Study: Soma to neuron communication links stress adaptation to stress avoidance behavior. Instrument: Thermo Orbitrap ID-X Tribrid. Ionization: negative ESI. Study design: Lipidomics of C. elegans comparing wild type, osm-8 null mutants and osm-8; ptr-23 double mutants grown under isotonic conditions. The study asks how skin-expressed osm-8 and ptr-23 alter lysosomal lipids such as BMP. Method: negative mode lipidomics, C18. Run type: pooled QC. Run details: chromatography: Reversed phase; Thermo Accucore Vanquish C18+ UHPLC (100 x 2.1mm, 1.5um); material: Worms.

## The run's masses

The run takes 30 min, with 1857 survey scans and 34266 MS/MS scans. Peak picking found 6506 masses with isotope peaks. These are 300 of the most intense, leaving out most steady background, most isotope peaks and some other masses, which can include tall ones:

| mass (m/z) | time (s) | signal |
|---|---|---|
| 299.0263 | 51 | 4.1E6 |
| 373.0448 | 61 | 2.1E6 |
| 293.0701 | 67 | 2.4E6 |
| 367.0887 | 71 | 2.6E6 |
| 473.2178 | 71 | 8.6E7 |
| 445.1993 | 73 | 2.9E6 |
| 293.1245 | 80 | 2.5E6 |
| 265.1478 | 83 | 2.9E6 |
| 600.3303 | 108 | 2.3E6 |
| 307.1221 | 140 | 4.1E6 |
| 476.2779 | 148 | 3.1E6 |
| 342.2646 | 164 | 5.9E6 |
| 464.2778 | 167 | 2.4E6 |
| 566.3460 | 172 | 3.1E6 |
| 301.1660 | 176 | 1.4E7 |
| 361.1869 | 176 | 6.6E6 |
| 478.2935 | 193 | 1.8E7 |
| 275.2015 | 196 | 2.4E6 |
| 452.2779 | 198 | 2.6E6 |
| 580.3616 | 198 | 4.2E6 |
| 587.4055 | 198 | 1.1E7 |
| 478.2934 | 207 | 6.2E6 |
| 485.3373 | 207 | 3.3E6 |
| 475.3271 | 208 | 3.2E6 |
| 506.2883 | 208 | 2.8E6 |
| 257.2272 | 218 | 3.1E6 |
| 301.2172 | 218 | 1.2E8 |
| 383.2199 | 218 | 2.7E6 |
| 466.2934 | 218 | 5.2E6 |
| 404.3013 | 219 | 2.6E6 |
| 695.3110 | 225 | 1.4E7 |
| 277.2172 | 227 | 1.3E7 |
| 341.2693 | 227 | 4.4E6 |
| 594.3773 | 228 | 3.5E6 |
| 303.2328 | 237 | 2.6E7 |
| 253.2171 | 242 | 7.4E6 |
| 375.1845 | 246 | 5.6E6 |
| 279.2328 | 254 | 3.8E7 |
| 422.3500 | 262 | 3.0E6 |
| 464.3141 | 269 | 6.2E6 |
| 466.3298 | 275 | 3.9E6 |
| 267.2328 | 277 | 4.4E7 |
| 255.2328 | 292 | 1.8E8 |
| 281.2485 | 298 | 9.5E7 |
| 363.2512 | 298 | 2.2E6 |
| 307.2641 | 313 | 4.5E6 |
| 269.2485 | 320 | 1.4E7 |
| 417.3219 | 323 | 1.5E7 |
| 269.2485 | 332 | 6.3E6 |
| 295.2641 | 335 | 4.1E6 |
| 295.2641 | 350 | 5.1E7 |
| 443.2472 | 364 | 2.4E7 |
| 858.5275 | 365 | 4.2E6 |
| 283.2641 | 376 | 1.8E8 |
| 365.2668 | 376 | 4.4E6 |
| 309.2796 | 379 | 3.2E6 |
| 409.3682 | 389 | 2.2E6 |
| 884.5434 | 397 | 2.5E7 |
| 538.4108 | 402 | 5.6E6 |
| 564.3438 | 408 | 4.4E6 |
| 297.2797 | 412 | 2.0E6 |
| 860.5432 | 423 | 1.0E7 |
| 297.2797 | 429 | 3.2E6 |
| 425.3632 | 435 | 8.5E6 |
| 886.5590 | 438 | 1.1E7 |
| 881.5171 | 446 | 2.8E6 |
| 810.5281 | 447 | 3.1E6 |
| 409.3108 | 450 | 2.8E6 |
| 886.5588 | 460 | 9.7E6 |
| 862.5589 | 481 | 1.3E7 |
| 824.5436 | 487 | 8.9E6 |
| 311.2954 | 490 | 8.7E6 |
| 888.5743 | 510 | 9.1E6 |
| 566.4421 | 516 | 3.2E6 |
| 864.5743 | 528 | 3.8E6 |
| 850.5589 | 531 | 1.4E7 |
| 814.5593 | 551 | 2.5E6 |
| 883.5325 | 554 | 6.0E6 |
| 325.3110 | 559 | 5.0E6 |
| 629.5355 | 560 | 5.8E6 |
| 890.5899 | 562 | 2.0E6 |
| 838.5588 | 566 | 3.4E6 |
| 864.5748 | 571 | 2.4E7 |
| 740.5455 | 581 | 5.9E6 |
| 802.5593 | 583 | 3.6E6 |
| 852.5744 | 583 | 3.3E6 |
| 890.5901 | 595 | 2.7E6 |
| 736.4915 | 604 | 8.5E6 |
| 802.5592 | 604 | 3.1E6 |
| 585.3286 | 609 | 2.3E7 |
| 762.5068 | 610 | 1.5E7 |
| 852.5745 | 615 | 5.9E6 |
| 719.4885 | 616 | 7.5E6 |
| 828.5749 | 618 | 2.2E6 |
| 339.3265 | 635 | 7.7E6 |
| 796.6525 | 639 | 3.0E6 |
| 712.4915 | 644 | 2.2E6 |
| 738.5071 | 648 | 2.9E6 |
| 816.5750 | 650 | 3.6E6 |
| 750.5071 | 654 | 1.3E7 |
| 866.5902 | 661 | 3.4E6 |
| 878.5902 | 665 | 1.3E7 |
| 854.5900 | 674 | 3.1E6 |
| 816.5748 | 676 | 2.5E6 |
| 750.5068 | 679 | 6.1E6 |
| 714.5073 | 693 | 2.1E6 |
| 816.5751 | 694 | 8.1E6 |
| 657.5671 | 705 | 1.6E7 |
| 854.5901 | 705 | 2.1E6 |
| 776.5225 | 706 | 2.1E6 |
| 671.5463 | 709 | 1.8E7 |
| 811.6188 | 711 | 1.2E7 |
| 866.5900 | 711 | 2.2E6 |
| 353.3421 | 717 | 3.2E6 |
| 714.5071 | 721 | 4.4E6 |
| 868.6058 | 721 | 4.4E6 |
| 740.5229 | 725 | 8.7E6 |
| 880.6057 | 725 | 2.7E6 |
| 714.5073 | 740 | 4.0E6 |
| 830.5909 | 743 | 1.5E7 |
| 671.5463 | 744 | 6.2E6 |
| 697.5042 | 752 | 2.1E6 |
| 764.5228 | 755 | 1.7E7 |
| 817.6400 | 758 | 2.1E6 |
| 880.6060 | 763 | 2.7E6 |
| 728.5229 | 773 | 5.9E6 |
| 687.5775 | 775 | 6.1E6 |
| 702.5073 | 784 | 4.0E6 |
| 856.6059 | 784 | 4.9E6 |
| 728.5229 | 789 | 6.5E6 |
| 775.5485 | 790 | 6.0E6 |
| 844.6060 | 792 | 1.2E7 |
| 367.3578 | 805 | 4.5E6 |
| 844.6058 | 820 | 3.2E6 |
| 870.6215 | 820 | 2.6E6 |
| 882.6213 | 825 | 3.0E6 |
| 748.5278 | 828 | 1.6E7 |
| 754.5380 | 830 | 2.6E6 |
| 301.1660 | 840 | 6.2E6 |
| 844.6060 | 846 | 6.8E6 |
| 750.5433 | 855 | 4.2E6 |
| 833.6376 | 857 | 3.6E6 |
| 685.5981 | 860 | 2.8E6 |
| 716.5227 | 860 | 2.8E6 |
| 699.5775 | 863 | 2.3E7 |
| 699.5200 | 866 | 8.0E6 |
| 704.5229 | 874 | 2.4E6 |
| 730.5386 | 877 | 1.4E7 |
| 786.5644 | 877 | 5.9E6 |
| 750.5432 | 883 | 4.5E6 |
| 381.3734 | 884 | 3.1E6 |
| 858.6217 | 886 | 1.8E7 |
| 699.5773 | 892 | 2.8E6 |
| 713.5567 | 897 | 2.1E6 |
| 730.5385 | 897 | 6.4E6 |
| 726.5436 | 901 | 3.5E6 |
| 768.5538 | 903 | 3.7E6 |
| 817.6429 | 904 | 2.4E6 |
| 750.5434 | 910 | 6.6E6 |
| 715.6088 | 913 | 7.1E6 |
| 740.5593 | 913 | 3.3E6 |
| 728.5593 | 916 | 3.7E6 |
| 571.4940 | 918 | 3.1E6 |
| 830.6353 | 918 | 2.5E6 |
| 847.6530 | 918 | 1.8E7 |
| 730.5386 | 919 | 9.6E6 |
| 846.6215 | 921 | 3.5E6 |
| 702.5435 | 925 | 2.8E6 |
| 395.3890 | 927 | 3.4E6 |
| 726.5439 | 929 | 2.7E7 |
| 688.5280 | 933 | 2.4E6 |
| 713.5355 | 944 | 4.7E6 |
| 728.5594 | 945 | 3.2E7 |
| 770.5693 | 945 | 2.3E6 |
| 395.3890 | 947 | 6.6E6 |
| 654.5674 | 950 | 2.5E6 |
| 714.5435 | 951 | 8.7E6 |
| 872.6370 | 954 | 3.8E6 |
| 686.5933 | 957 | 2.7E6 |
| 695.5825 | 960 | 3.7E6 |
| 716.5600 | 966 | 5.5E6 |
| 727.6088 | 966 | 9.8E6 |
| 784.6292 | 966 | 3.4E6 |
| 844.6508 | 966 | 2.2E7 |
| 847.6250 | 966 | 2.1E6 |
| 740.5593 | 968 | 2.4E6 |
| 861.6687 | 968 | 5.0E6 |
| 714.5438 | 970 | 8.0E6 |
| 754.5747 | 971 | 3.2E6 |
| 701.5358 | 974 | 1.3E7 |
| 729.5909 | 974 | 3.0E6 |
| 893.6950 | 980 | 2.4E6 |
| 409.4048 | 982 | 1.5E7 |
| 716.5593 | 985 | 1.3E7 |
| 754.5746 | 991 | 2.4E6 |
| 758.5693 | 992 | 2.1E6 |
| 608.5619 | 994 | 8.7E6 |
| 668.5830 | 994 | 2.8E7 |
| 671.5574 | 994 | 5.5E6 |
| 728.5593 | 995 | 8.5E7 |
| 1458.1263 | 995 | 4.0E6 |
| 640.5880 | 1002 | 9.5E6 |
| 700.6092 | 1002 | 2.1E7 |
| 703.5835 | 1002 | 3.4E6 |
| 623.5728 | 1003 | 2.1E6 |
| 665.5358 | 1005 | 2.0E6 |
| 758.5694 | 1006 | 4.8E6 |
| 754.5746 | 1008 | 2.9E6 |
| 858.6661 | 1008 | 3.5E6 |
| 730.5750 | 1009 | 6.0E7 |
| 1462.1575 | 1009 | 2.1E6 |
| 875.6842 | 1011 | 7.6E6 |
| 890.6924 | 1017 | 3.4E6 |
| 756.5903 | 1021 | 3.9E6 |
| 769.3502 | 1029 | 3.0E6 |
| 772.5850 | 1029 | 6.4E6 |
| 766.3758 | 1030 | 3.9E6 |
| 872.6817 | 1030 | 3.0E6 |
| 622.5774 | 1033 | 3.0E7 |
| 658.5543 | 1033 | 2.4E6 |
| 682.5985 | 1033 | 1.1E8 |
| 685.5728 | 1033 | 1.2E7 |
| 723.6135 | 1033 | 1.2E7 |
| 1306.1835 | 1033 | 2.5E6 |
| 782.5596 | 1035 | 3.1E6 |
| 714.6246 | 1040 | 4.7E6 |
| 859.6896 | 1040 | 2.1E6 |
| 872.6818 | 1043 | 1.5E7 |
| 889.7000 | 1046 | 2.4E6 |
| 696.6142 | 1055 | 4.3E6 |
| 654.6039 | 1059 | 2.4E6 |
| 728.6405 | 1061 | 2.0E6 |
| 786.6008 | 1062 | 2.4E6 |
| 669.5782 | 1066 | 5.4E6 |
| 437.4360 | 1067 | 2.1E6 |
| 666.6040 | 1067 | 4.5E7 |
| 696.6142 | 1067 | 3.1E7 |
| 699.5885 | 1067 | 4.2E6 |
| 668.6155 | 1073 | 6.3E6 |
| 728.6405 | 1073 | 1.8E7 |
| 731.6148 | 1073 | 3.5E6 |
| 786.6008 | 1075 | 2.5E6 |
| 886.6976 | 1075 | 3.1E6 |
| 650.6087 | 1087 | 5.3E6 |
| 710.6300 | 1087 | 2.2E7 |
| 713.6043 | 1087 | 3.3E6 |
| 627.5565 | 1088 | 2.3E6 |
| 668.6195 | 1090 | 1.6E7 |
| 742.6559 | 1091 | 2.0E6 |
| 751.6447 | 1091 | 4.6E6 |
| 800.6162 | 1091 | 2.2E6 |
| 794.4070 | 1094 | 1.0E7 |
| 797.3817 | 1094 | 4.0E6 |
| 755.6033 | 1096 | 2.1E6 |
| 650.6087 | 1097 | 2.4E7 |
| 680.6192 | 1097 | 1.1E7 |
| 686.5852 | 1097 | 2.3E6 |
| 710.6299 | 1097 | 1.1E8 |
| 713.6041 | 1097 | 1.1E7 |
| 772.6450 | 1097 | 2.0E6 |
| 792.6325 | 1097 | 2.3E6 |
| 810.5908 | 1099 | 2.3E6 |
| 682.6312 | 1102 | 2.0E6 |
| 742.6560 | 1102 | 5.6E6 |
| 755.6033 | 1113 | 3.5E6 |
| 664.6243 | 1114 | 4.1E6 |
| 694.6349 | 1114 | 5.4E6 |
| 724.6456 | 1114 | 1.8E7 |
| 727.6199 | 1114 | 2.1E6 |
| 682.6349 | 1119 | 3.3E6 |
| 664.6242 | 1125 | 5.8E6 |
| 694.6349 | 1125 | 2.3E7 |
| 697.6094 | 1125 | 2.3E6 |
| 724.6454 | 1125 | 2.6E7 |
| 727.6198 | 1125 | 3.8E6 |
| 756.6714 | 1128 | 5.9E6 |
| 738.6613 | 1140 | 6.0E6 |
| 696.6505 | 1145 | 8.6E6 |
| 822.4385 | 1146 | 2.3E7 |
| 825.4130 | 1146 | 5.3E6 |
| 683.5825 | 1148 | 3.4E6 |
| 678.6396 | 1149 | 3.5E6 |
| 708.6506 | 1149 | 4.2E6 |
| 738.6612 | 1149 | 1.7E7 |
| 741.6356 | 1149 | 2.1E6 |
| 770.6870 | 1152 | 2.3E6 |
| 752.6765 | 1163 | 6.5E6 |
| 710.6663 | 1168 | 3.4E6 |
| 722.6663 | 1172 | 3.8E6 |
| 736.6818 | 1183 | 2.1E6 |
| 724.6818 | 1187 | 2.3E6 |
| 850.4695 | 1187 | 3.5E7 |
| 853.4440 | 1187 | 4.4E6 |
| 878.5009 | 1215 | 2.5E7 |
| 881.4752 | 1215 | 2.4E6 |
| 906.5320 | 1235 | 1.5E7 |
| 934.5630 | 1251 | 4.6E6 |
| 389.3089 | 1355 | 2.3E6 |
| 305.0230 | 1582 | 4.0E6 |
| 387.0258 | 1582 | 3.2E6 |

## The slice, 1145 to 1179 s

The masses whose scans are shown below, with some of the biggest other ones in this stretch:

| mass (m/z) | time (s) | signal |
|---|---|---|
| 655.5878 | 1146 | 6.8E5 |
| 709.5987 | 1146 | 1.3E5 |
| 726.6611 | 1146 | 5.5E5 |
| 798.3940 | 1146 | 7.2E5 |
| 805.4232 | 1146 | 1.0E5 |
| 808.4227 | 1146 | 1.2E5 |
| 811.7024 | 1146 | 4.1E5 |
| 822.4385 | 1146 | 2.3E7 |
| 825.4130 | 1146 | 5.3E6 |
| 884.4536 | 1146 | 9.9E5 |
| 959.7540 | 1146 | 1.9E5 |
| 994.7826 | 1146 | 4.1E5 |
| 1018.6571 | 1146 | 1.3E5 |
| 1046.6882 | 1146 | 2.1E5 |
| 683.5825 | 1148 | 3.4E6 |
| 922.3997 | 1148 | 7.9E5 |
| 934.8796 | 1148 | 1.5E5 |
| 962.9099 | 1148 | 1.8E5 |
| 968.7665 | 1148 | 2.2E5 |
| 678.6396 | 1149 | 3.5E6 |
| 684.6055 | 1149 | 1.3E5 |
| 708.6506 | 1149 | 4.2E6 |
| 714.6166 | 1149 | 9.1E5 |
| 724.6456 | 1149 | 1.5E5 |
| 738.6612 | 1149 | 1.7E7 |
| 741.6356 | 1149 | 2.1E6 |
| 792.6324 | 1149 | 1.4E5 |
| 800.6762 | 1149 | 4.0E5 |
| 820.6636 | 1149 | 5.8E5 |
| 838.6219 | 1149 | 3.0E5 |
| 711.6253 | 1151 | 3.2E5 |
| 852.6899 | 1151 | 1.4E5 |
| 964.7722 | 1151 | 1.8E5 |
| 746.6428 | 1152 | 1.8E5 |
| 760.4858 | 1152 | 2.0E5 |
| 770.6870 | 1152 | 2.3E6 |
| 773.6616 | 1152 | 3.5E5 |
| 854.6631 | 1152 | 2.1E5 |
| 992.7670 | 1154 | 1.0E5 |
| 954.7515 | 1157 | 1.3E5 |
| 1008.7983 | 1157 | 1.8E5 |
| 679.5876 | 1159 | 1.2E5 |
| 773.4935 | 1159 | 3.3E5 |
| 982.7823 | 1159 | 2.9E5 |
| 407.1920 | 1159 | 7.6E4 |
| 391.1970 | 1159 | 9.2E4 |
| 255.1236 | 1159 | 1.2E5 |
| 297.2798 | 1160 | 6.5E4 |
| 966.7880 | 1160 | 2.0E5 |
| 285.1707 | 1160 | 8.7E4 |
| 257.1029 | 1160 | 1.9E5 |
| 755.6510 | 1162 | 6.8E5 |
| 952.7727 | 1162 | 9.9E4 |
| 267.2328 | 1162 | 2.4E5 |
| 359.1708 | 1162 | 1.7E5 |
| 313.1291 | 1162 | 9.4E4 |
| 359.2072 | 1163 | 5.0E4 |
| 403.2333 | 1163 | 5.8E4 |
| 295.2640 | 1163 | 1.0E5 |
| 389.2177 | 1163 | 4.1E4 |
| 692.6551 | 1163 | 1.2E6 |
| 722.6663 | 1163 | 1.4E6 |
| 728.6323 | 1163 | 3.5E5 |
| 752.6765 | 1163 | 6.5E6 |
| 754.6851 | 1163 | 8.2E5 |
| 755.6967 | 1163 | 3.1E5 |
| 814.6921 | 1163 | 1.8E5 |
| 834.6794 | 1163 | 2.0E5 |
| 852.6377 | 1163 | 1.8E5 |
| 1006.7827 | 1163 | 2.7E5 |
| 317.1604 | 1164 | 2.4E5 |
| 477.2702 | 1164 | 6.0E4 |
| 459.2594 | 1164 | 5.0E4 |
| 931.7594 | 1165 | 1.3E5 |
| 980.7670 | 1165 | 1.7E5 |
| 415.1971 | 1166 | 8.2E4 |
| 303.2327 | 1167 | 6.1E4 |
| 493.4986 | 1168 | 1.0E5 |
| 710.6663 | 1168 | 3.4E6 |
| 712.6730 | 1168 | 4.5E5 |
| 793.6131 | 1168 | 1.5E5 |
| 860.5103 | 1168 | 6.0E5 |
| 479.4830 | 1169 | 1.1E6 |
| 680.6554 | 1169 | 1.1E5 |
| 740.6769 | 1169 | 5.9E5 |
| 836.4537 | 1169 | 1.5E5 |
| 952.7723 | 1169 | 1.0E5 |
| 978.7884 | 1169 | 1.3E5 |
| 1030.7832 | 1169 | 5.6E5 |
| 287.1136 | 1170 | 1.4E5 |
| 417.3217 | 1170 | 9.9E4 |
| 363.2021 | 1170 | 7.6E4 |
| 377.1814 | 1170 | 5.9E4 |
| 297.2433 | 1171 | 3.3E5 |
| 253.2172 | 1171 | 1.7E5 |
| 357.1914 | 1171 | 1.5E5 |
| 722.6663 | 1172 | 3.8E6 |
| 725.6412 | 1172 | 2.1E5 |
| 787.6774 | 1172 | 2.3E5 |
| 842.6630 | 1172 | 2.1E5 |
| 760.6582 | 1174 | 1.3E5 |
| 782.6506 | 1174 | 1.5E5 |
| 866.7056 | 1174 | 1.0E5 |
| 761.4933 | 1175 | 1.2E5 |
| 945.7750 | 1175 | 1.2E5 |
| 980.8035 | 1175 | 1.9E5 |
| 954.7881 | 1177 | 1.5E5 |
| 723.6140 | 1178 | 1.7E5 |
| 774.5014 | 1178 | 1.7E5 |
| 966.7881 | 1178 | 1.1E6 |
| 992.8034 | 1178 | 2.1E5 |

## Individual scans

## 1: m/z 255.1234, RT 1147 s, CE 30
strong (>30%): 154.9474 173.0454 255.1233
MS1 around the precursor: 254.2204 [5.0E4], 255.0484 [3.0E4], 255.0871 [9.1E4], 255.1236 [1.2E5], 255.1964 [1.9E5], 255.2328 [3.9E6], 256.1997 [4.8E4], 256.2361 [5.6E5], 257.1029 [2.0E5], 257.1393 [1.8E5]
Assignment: Best ion formula, uncertain: C13H19O5-. A better scan would help confirm this. The spectrum may be mixed.

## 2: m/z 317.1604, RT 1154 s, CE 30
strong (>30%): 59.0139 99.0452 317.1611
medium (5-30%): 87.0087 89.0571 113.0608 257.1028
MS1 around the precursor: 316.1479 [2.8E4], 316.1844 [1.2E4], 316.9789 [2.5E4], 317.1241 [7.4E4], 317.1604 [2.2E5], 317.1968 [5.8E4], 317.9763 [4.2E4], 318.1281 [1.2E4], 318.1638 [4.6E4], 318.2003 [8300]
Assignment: Ion formula C15H25O7-; adduct and structure open.

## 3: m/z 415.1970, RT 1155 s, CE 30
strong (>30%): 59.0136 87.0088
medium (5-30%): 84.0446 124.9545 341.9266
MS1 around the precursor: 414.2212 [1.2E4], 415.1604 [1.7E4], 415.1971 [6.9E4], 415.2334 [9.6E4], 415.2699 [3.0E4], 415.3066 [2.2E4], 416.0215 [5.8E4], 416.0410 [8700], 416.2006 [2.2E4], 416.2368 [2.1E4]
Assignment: Ion formula C20H31O9-; adduct and structure open. A better scan would help confirm this. The spectrum may be mixed.

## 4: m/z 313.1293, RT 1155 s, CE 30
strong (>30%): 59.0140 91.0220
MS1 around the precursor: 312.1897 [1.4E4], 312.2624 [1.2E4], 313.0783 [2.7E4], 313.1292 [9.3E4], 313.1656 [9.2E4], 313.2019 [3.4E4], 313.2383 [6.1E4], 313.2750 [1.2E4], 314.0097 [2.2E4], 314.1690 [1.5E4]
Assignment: Ion formula C15H21O7-; adduct and structure open. This ion alone may not settle the call. Much of the strong signal is not assigned to this ion. The spectrum may be mixed.

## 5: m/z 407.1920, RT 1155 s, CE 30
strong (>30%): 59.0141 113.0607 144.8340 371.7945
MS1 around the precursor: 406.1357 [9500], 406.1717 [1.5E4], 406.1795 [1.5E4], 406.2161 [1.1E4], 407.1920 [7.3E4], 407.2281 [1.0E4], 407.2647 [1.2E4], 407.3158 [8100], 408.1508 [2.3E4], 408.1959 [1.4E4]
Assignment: Best ion formula, uncertain: C18H31O10-.

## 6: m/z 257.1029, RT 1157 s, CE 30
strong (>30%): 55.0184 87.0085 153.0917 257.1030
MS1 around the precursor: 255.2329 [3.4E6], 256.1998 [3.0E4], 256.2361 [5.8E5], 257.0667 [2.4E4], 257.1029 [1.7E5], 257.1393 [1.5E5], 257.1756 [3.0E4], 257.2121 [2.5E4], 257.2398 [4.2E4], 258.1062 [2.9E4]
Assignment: Ion formula C12H17O6-; adduct and structure open.

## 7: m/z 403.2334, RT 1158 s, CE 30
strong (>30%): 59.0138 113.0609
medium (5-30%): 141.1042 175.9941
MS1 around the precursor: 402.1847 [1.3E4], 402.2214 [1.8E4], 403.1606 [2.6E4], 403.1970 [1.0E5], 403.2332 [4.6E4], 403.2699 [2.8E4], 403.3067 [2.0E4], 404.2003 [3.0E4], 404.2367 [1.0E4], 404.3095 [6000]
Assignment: Ion formula C20H35O8-; adduct and structure open.

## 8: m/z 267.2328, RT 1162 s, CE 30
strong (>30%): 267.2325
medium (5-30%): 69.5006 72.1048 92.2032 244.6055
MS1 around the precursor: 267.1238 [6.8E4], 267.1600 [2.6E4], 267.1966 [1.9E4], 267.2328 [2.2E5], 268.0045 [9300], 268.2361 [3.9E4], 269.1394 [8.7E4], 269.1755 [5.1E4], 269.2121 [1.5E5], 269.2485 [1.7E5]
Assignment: Ion formula C17H31O2-; adduct and structure open. May be an in-source fragment.

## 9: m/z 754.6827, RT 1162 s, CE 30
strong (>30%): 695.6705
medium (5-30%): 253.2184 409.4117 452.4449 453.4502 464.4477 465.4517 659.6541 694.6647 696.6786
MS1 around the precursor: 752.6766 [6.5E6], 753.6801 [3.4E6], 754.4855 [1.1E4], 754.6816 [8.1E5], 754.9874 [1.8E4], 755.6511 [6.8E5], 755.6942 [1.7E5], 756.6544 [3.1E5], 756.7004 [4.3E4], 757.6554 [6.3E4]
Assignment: Best ion formula, uncertain: C46H90NO6-. The selected precursor is its M+2 isotope peak.

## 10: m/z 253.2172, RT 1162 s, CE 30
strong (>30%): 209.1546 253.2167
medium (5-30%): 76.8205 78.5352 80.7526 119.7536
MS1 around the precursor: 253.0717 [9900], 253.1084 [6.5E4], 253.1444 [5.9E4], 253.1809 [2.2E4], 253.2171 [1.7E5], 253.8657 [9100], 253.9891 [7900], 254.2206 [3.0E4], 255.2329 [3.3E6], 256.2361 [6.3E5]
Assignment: Ion formula C16H29O2-; adduct and structure open. A better scan would help confirm this. The spectrum may be mixed.

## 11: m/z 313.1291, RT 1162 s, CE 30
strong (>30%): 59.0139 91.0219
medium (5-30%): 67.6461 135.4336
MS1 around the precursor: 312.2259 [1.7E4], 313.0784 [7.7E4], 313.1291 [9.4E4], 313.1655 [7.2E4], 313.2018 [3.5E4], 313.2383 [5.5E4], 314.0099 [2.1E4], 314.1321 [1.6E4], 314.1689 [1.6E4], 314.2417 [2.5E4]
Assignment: Ion formula C15H21O7-; adduct and structure open. This ion alone may not settle the call. Much of the strong signal is not assigned to this ion. The spectrum may be mixed.

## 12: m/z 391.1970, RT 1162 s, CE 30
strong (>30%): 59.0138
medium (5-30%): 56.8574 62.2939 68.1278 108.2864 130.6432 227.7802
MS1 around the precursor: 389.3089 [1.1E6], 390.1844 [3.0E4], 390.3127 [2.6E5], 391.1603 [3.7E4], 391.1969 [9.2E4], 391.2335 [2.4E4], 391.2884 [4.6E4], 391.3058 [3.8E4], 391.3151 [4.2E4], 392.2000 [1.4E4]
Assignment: Ion formula C18H31O9-; adduct and structure open. A better scan would help confirm this. The spectrum may be mixed.

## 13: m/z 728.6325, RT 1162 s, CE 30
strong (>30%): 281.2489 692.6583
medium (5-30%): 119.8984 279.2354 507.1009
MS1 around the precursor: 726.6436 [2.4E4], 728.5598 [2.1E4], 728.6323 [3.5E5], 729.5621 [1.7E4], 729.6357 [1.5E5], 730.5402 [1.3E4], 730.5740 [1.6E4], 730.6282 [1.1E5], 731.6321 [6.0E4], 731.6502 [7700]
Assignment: Ion formula C44H87ClNO4-; adduct and structure open. This ion alone may not settle the call.

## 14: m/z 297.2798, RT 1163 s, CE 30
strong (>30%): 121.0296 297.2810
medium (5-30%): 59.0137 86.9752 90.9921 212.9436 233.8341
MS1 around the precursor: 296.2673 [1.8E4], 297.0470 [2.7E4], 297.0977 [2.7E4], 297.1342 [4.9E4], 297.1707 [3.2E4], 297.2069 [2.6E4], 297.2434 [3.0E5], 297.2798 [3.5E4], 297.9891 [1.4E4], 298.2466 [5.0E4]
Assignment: Best ion formula, uncertain: C19H37O2-. A better scan would help confirm this. The spectrum may be mixed.

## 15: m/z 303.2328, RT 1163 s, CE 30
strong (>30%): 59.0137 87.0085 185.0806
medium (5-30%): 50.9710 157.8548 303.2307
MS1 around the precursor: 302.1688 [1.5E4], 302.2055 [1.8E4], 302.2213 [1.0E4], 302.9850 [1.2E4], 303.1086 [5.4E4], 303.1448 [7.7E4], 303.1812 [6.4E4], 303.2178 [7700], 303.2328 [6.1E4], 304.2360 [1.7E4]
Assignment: Ion formula C20H31O2-; adduct and structure open. A better scan would help confirm this. The spectrum may be mixed.

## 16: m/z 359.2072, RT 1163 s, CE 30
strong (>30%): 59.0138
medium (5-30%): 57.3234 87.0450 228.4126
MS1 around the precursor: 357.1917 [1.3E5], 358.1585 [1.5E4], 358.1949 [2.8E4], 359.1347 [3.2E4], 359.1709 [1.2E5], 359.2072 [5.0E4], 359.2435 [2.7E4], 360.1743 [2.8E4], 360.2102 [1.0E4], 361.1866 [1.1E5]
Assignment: Ion formula C18H31O7-; adduct and structure open. The spectrum may be mixed.

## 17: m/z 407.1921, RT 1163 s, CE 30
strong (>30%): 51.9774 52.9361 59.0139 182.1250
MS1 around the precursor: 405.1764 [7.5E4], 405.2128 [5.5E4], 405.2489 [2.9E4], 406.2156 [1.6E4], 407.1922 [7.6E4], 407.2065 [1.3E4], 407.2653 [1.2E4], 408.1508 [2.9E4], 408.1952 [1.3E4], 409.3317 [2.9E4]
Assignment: Best ion formula, uncertain: C18H31O10-. A better scan would help confirm this. Much of the strong signal is not assigned to this ion.

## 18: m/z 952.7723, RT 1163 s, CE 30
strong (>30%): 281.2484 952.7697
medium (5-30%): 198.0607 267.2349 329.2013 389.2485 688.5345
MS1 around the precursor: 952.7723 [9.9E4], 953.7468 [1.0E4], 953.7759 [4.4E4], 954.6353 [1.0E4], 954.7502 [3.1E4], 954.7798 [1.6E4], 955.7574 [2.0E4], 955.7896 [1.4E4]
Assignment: Best ion formula, uncertain: C56H107NO8P-.
Structure candidates for C56H108NO8P [M-H]-, most likely first:
  CCCCCCC=CCCCCCCCCCC(=O)OC(COC=CCCCCCCCCCCCCC(C)C)COP(=O)(O)OCCNC(=O)CCCCCCCCCCCCCCC, p=10%
  CCCCCCCCC=CCCCCCCCC(=O)OC(COC=CCCCCCCCCCCCCC(C)C)COP(=O)(O)OCCNC(=O)CCCCCCCCCCCCCCC, p=6%
  CCCCCCCCCCCC=CCCCCC(=O)OC(COC=CCCCCCCCCCCCCC(C)C)COP(=O)(O)OCCNC(=O)CCCCCCCCCCCCCCC, p=6%
  something else, p=78%

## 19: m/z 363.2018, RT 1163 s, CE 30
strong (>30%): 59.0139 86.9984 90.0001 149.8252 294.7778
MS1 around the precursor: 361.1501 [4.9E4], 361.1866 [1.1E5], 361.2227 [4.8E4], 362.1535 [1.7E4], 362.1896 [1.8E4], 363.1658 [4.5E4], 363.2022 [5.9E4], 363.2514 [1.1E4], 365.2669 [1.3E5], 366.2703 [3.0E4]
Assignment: Best ion formula, uncertain: C17H31O8-. Much of the strong signal is not assigned to this ion.

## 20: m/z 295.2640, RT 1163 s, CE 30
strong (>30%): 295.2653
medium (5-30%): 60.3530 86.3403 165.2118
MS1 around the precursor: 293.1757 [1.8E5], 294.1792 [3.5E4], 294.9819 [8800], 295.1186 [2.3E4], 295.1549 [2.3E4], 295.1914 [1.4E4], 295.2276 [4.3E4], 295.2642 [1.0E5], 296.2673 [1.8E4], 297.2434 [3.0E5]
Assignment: Ion formula C19H35O2-; adduct and structure open. May be an in-source fragment. The spectrum may be mixed.

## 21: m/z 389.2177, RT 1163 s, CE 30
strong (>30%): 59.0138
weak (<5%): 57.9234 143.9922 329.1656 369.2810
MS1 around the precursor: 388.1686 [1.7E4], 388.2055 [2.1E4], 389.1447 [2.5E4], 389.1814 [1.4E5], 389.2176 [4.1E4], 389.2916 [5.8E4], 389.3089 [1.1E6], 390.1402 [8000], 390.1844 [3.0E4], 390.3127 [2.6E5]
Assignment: Best ion formula, uncertain: C19H33O8-. The spectrum may be mixed.

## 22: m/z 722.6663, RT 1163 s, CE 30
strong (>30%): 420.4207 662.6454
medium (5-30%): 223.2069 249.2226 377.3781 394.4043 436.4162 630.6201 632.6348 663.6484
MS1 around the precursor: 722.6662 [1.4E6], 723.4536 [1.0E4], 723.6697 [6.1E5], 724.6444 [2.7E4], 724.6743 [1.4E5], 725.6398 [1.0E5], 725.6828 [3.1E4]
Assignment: Mass differences fit C2H4O2 to 662.6454. Ion C45H88NO5-, likely [M+CH3COO]- of C43H85NO3; structure open.

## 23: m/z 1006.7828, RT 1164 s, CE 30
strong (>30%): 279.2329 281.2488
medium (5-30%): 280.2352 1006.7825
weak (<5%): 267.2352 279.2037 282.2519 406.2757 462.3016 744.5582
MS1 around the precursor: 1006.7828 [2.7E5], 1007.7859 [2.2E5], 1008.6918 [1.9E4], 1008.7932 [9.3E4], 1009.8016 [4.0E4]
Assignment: Ion C59H109NO9P-, likely [M-H]- of C59H110NO9P; structure open.
Structure candidates for C59H110NO9P [M-H]-, most likely first:
  CCCCCC=CCC=CCCCCCCCC(=O)OCC(COP(=O)(O)OCCNC(=O)CCCCCCCCCCCCCCCCC)OC(=O)CCCCCCCC=CCCCCCCCC, p=29%
  something else, p=71%

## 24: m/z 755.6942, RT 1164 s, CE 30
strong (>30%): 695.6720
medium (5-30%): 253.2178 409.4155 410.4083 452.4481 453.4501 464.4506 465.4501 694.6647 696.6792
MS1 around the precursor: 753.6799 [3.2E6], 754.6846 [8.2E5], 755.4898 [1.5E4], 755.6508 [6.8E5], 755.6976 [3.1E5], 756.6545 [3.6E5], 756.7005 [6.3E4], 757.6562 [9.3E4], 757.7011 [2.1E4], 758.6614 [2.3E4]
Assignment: Best ion formula, uncertain: C46H92NO6-. The selected precursor is its M+1 isotope peak. The spectrum may be mixed.

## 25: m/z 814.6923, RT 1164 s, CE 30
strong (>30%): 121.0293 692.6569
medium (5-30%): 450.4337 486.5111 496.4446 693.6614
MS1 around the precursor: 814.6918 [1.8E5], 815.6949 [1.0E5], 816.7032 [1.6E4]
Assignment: Best ion formula, uncertain: C51H92NO6-. This ion alone may not settle the call.

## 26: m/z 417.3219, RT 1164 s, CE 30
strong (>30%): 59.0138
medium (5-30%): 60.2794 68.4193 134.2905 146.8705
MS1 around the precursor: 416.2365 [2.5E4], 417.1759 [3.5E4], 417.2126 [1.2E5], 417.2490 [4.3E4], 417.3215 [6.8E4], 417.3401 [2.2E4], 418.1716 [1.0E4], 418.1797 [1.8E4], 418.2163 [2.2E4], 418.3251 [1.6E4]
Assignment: Ion formula C23H45O6-; adduct and structure open. A better scan would help confirm this. The spectrum may be mixed.

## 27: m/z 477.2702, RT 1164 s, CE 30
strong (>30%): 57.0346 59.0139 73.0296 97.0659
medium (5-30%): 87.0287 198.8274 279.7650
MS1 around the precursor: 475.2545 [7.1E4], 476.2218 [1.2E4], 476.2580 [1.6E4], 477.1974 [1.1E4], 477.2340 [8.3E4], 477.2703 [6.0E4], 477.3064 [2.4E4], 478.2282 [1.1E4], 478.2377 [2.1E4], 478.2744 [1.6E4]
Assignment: Best ion formula, uncertain: C23H41O10-. This ion alone may not settle the call. The spectrum may be mixed.

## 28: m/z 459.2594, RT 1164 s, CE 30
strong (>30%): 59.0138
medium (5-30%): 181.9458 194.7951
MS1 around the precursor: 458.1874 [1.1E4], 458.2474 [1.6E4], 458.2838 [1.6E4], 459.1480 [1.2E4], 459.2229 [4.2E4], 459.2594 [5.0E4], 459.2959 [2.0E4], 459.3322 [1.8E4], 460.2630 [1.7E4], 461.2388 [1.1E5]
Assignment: Best ion formula, uncertain: C23H39O9-. A better scan would help confirm this. The spectrum may be mixed.

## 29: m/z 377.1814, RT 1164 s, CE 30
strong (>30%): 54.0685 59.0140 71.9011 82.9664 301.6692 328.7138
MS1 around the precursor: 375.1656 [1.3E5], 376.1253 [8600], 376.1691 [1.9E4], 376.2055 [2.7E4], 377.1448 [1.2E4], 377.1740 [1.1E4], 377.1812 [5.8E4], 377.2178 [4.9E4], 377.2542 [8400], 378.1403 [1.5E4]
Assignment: Best ion formula, uncertain: C17H29O9-. A better scan would help confirm this. Much of the strong signal is not assigned to this ion. The spectrum may be mixed.

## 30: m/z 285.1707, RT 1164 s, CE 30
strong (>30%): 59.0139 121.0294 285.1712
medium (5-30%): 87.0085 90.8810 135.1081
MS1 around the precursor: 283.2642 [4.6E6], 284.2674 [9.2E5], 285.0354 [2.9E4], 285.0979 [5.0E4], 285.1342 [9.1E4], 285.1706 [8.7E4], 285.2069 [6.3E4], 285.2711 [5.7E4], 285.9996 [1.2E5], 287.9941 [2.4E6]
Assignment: Best ion formula, uncertain: C15H25O5-. The spectrum may be mixed.

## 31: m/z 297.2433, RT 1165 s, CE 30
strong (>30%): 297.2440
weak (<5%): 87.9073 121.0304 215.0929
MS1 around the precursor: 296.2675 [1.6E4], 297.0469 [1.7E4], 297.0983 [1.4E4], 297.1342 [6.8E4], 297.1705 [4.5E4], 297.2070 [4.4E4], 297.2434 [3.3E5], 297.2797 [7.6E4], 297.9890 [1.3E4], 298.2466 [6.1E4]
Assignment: Best ion formula, uncertain: C18H33O3-.

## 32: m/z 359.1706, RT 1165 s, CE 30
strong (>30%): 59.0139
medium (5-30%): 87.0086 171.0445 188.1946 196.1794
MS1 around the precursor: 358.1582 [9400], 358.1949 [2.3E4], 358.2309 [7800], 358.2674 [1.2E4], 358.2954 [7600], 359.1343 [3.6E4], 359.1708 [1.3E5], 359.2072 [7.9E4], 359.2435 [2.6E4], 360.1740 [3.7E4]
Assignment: Best ion formula, uncertain: C17H27O8-. The spectrum may be mixed.

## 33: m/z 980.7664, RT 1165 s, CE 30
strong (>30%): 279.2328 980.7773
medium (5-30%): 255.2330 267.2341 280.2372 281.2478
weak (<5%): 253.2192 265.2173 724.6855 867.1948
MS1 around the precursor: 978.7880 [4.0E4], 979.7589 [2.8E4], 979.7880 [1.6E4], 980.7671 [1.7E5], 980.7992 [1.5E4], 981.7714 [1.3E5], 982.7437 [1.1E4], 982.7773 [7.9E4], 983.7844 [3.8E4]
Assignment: Ion C57H107NO9P-, likely [M-H]- of C57H108NO9P; structure open.
Structure candidates for C57H108NO9P [M-H]-, most likely first:
  CCCCCC=CCC=CCCCCCCCC(=O)OC(COC(=O)CCCCCCCCCCCCCCCCC)COP(=O)(O)OCCNC(=O)CCCCCCCCCCCCCCC, p=5%
  CCCCCC=CCC=CCCCCCCCC(=O)OCC(COP(=O)(O)OCCNC(=O)CCCCCCCCCCCCCCCCC)OC(=O)CCCCCCCCCCCCCCC, p=4%
  CCCCCC=CCC=CCCCCCCCC(=O)OC(COC(=O)CCCCCCCCCCCCCCC)COP(=O)(O)OCCNC(=O)CCCCCCCCCCCCCCCCC, p=3%
  something else, p=88%

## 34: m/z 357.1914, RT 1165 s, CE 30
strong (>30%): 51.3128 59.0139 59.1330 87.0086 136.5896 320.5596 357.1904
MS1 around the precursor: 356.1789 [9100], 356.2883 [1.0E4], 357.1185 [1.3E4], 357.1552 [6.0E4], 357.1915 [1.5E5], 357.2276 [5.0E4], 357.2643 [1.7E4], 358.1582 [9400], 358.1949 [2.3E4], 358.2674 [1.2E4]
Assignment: Ion formula C18H29O7-; adduct and structure open.

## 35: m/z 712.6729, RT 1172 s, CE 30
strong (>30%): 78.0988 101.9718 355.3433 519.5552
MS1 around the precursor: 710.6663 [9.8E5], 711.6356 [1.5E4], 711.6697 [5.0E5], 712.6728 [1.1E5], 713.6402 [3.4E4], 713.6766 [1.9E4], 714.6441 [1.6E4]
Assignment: Best ion formula, uncertain: C44H88NO5-. The selected precursor is its M+2 isotope peak.

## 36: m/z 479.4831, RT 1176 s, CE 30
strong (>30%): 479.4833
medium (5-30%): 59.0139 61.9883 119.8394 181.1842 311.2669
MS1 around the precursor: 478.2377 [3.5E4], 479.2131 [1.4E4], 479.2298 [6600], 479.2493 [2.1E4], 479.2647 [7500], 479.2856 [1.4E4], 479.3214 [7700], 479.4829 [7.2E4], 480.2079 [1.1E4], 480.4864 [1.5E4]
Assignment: Best ion formula, uncertain: C32H63O2-. A better scan would help confirm this. The spectrum may be mixed.

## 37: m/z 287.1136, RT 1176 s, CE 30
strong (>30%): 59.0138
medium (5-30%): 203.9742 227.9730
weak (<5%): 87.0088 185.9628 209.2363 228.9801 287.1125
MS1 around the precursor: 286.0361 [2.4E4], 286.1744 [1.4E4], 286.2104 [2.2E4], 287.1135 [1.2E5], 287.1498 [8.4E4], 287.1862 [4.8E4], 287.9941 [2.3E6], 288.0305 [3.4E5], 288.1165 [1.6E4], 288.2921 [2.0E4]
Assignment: Best ion formula, uncertain: C13H19O7-. The spectrum may be mixed.

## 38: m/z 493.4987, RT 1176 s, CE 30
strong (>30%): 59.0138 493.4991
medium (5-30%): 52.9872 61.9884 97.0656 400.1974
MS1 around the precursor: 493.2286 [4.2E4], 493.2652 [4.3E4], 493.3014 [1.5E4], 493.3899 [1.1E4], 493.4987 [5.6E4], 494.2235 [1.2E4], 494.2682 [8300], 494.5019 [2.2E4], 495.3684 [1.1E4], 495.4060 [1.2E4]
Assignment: Best ion formula, uncertain: C33H65O2-. A better scan would help confirm this. The spectrum may be mixed.

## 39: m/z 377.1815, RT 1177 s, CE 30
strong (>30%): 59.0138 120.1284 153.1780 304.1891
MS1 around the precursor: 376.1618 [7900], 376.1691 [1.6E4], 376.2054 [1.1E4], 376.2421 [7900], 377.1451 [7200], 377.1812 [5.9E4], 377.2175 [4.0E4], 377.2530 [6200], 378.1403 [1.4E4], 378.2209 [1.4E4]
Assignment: Best ion formula, uncertain: C17H29O9-. A better scan would help confirm this.

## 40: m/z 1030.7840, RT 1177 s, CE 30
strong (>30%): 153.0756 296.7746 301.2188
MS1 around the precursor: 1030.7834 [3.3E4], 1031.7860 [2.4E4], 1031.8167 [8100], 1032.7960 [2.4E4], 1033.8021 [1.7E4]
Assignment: Best ion formula, uncertain: C59H110NNaO9P-. This ion alone may not settle the call.

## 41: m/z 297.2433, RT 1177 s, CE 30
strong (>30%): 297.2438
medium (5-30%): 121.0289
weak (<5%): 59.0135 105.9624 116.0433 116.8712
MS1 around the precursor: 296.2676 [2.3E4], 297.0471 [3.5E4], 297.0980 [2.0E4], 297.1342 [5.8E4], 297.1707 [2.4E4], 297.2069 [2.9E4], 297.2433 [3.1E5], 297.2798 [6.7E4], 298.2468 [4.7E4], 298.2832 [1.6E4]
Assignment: Ion formula C18H33O3-; adduct and structure open.

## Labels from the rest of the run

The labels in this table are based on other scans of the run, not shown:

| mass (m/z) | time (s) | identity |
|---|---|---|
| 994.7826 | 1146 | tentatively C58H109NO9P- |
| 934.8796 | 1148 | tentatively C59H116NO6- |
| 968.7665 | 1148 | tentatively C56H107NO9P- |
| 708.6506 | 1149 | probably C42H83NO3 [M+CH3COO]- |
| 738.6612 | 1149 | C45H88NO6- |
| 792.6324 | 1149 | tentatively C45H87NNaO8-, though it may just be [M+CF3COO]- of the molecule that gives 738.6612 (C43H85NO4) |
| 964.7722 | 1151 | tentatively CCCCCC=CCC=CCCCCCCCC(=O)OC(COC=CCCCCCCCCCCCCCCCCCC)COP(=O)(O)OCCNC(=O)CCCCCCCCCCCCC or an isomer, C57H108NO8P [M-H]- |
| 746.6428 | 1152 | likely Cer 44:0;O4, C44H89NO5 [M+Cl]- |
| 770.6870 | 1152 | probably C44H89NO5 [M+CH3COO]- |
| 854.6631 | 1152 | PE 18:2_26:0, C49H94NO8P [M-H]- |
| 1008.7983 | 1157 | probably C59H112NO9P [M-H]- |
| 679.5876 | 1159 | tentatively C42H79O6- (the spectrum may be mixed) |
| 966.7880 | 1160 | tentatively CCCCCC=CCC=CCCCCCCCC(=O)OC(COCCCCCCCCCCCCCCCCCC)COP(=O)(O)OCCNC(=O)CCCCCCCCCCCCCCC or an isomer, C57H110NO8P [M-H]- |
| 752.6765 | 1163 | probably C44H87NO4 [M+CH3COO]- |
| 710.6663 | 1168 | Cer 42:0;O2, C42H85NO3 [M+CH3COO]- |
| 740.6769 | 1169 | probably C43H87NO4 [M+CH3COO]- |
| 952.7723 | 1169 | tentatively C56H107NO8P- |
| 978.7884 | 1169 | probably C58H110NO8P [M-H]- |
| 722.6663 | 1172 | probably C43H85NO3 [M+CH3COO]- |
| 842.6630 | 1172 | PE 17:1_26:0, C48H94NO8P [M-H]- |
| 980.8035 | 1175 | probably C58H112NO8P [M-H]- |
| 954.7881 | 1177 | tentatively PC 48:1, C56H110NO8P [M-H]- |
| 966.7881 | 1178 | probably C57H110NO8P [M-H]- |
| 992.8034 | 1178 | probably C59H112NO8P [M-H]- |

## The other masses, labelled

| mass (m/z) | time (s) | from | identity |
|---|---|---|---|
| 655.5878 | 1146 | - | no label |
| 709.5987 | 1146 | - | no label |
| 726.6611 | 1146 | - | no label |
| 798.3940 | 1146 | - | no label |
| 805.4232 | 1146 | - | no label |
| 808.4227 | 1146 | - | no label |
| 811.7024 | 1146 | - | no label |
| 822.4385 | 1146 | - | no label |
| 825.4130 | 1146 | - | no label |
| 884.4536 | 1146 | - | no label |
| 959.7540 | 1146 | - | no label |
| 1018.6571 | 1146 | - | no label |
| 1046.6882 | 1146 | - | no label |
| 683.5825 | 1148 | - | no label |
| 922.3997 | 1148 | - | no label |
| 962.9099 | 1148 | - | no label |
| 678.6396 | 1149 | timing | probably [M-H]- of the molecule that gives 738.6612 (C43H85NO4) |
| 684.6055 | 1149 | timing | probably [M+Cl]- of the molecule that gives 708.6506 (C42H83NO3) |
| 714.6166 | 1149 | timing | probably [M+Cl]- of the molecule that gives 738.6612 (C43H85NO4) |
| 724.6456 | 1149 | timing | probably [M+HCOO]- of the molecule that gives 738.6612 (C43H85NO4) |
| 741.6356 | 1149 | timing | probably [M+NO3]- of the molecule that gives 738.6612 (C43H85NO4) |
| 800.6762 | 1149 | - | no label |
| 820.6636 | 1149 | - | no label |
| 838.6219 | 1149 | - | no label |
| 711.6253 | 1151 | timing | probably [M+NO3]- of the molecule that gives 708.6506 (C42H83NO3) |
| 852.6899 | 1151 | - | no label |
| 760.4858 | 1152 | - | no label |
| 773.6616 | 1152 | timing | probably [M+NO3]- of the molecule that gives 746.6428 (likely Cer 44:0;O4) |
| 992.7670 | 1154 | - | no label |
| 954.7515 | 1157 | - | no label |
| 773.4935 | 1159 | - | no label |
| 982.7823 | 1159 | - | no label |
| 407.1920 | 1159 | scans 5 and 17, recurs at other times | tentatively C18H31O10- (perhaps background, or a peak's tail) |
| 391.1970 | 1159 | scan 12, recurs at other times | probably C18H31O9- (the spectrum may be mixed) (perhaps background, or a peak's tail) |
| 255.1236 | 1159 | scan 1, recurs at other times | tentatively C13H19O5- (the spectrum may be mixed) (perhaps background, or a peak's tail) |
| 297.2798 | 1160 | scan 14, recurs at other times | tentatively C19H37O2- (the spectrum may be mixed) (perhaps background, or a peak's tail) |
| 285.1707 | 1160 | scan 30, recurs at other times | tentatively C15H25O5- (the spectrum may be mixed) (perhaps background, or a peak's tail) |
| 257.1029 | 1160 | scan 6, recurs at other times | C12H17O6- (perhaps background, or a peak's tail) |
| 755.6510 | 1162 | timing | probably [M+NO3]- of the molecule that gives 752.6765 (C44H87NO4) |
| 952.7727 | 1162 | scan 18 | tentatively C56H107NO8P- |
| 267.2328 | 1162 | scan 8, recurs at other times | probably C17H31O2- (perhaps background, or a peak's tail) |
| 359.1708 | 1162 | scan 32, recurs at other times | tentatively C17H27O8- (the spectrum may be mixed) (perhaps background, or a peak's tail) |
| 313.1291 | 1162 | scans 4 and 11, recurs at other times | probably C15H21O7- (the spectrum may be mixed) (perhaps background, or a peak's tail) |
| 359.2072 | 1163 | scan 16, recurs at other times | C18H31O7- (the spectrum may be mixed) (perhaps background, or a peak's tail) |
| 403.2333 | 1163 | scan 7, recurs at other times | C20H35O8- (perhaps background, or a peak's tail) |
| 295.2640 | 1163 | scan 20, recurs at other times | probably C19H35O2- (the spectrum may be mixed) (perhaps background, or a peak's tail) |
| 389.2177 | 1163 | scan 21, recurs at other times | tentatively C19H33O8- (the spectrum may be mixed) (perhaps background, or a peak's tail) |
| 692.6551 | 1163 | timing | probably [M-H]- of the molecule that gives 752.6765 (C44H87NO4) |
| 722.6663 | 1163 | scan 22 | probably C43H85NO3 [M+CH3COO]- |
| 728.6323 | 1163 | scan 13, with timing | probably [M+Cl]- of the molecule that gives 752.6765 (C44H87NO4) |
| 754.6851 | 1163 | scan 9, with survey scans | probably an isotope peak of 752.6765 |
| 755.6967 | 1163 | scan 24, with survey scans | probably an isotope peak of 752.6765 |
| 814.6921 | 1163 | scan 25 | tentatively C51H92NO6- |
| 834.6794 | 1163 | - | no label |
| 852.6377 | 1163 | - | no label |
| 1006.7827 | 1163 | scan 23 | probably C59H110NO9P [M-H]- |
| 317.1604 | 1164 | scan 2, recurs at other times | C15H25O7- (perhaps background, or a peak's tail) |
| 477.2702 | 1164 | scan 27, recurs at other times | tentatively C23H41O10- (the spectrum may be mixed) (perhaps background, or a peak's tail) |
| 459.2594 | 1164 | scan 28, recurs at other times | tentatively C23H39O9- (the spectrum may be mixed) (perhaps background, or a peak's tail) |
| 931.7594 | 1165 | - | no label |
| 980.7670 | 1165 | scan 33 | probably C57H108NO9P [M-H]- |
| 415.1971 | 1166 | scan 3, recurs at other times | probably C20H31O9- (the spectrum may be mixed) (perhaps background, or a peak's tail) |
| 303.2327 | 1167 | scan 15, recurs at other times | probably C20H31O2- (the spectrum may be mixed) (perhaps background, or a peak's tail) |
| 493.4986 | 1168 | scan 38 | tentatively C33H65O2- (the spectrum may be mixed) |
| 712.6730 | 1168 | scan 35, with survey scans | probably an isotope peak of 710.6663 |
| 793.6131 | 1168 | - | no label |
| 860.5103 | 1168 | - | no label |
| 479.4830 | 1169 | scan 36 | tentatively C32H63O2- (the spectrum may be mixed) |
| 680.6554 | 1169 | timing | probably [M-H]- of the molecule that gives 740.6769 (C43H87NO4) |
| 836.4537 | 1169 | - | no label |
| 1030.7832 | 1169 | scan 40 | tentatively C59H110NNaO9P- |
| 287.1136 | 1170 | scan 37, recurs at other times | tentatively C13H19O7- (the spectrum may be mixed) (perhaps background, or a peak's tail) |
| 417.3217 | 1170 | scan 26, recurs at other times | probably C23H45O6- (the spectrum may be mixed) (perhaps background, or a peak's tail) |
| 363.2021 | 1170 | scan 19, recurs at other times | tentatively C17H31O8- (the spectrum may be mixed) (perhaps background, or a peak's tail) |
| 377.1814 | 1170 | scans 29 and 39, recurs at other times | tentatively C17H29O9- (the spectrum may be mixed) (perhaps background, or a peak's tail) |
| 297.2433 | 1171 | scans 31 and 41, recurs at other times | tentatively C18H33O3- (perhaps background, or a peak's tail) |
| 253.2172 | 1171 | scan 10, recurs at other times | probably C16H29O2- (the spectrum may be mixed) (perhaps background, or a peak's tail) |
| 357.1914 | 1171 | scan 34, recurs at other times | C18H29O7- (perhaps background, or a peak's tail) |
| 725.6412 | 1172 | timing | probably [M+NO3]- of the molecule that gives 722.6663 (C43H85NO3) |
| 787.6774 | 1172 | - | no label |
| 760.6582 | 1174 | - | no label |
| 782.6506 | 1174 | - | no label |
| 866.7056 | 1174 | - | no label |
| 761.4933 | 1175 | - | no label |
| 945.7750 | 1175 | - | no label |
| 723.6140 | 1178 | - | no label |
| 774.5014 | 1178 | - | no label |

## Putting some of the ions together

- At 1149 s, 3 masses probably come from one molecule, C42H83NO3: 708.6506 [M+CH3COO]-, 684.6055 [M+Cl]- and 711.6253 [M+NO3]-.
- At 1149 s, 5 masses probably come from one molecule, C43H85NO4: 738.6612 [M+CH3COO]-, 678.6396 [M-H]-, 724.6456 [M+HCOO]-, 714.6166 [M+Cl]- and 741.6356 [M+NO3]-.
- At 1152 s, 2 masses probably come from one molecule, likely Cer 44:0;O4 (C44H89NO5): 746.6428 [M+Cl]- and 773.6616 [M+NO3]-.
- At 1163 s, 4 masses probably come from one molecule, C44H87NO4: 752.6765 [M+CH3COO]-, 692.6551 [M-H]-, 728.6323 [M+Cl]- and 755.6510 [M+NO3]-.
- At 1169 s, 2 masses probably come from one molecule, C43H87NO4: 740.6769 [M+CH3COO]- and 680.6554 [M-H]-.
- At 1172 s, 2 masses probably come from one molecule, C43H85NO3: 722.6663 [M+CH3COO]- and 725.6412 [M+NO3]-.